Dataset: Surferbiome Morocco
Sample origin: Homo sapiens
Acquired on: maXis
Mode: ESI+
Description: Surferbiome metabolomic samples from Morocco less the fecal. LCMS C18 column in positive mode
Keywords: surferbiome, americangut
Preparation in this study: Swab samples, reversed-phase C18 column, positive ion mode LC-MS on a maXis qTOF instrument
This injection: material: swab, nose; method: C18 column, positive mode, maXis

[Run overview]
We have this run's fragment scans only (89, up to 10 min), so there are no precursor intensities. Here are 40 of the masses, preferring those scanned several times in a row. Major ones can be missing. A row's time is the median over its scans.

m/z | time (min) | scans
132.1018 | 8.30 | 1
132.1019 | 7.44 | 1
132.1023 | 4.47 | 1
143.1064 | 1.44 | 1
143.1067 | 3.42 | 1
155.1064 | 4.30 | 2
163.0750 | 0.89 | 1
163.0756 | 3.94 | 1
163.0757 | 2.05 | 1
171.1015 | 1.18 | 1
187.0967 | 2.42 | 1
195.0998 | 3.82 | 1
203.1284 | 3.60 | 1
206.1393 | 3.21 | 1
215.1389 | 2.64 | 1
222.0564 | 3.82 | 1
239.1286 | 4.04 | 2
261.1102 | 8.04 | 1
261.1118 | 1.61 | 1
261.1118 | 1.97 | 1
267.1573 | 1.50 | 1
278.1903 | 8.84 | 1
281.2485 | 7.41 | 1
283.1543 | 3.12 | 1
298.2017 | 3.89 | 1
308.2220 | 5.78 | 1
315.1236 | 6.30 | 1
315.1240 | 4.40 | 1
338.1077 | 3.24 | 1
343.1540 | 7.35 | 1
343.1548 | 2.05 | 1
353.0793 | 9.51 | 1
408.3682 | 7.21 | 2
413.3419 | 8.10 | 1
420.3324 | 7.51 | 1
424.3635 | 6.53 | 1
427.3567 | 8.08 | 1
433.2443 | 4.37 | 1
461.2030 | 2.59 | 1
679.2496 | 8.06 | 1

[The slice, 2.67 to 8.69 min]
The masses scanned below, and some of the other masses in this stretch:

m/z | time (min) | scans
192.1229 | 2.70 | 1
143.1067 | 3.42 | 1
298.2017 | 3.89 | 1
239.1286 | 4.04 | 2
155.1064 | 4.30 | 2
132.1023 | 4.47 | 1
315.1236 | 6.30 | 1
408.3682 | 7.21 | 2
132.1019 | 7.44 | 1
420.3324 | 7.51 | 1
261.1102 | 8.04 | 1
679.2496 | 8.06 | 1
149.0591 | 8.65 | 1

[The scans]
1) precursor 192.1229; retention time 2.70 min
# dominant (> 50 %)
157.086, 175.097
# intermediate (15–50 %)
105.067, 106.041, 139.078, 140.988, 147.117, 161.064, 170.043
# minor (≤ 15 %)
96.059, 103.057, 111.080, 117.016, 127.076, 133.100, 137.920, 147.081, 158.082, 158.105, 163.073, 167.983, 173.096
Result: Ion formula probably C8H18NO4+. This scan alone may not settle the call. Estimated probability 0.80.
Fragment ions:
111.080: C7H11O+
127.076: C7H11O2+
139.078: C8H11O2+
157.086: C8H13O3+
158.082: C7H12NO3+
175.097: C8H15O4+

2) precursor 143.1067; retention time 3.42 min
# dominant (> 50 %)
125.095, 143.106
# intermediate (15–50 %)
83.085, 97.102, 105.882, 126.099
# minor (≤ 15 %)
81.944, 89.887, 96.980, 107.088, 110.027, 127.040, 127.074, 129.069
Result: Losses from the precursor: CH2O2 to 97.102, C2H4O2 to 83.085. Fragments with one fitting formula: 97.102 C7H13+, 83.085 C6H11+. No confident formula. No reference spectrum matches.

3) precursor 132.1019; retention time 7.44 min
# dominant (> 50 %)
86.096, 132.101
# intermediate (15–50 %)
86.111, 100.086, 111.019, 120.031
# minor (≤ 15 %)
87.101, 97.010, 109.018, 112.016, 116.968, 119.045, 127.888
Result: Losses from the precursor: CH2O2 to 86.096. Fragments with one fitting formula: 86.096 C5H12N+. Possible markers: 86.096 (leucine or isoleucine immonium). No confident formula. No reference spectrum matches.

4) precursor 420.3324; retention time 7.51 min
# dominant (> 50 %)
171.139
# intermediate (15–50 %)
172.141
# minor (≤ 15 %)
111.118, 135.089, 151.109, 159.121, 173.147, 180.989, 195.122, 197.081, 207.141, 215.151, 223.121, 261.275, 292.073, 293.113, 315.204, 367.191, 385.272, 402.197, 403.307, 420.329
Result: [M+NH4]+ of C22H42O6; a weak lead is Triethylene glycol bis(2-ethylhexanoate), CCCCC(CC)C(=O)OCCOCCOCCOC(=O)C(CC)CCCC or something close to it. This scan alone may not settle the call. Estimated probability 0.62.
Fragment ions:
111.118: C8H15+
171.139: C10H19O2+
195.122: C8H19O5+
197.081: C10H13O4+
207.141: C13H19O2+
223.121: C9H19O6+
403.307: C22H43O6+
Ranked candidates for C22H42O6 [M+NH4]+:
27% Triethylene glycol bis(2-ethylhexanoate), CCCCC(CC)C(=O)OCCOCCOCCOC(=O)C(CC)CCCC
73% not listed

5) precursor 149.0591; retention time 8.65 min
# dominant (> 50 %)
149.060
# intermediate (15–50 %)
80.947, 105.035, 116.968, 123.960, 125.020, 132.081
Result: Ion formula probably C9H9O2+. This scan alone may not settle the call.

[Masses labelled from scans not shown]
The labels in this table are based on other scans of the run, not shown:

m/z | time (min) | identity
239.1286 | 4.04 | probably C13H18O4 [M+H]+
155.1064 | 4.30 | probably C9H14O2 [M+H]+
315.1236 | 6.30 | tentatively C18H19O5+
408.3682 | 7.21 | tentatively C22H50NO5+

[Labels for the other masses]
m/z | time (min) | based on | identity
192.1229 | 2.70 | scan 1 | tentatively C8H18NO4+
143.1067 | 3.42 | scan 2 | unknown
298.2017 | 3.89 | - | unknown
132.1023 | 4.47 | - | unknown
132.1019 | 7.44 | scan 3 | unknown
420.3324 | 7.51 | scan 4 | tentatively Triethylene glycol bis(2-ethylhexanoate) or an isomer, C22H42O6 [M+NH4]+, usually a lab contaminant
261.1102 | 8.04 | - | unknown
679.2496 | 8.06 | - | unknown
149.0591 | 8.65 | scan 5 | tentatively C9H9O2+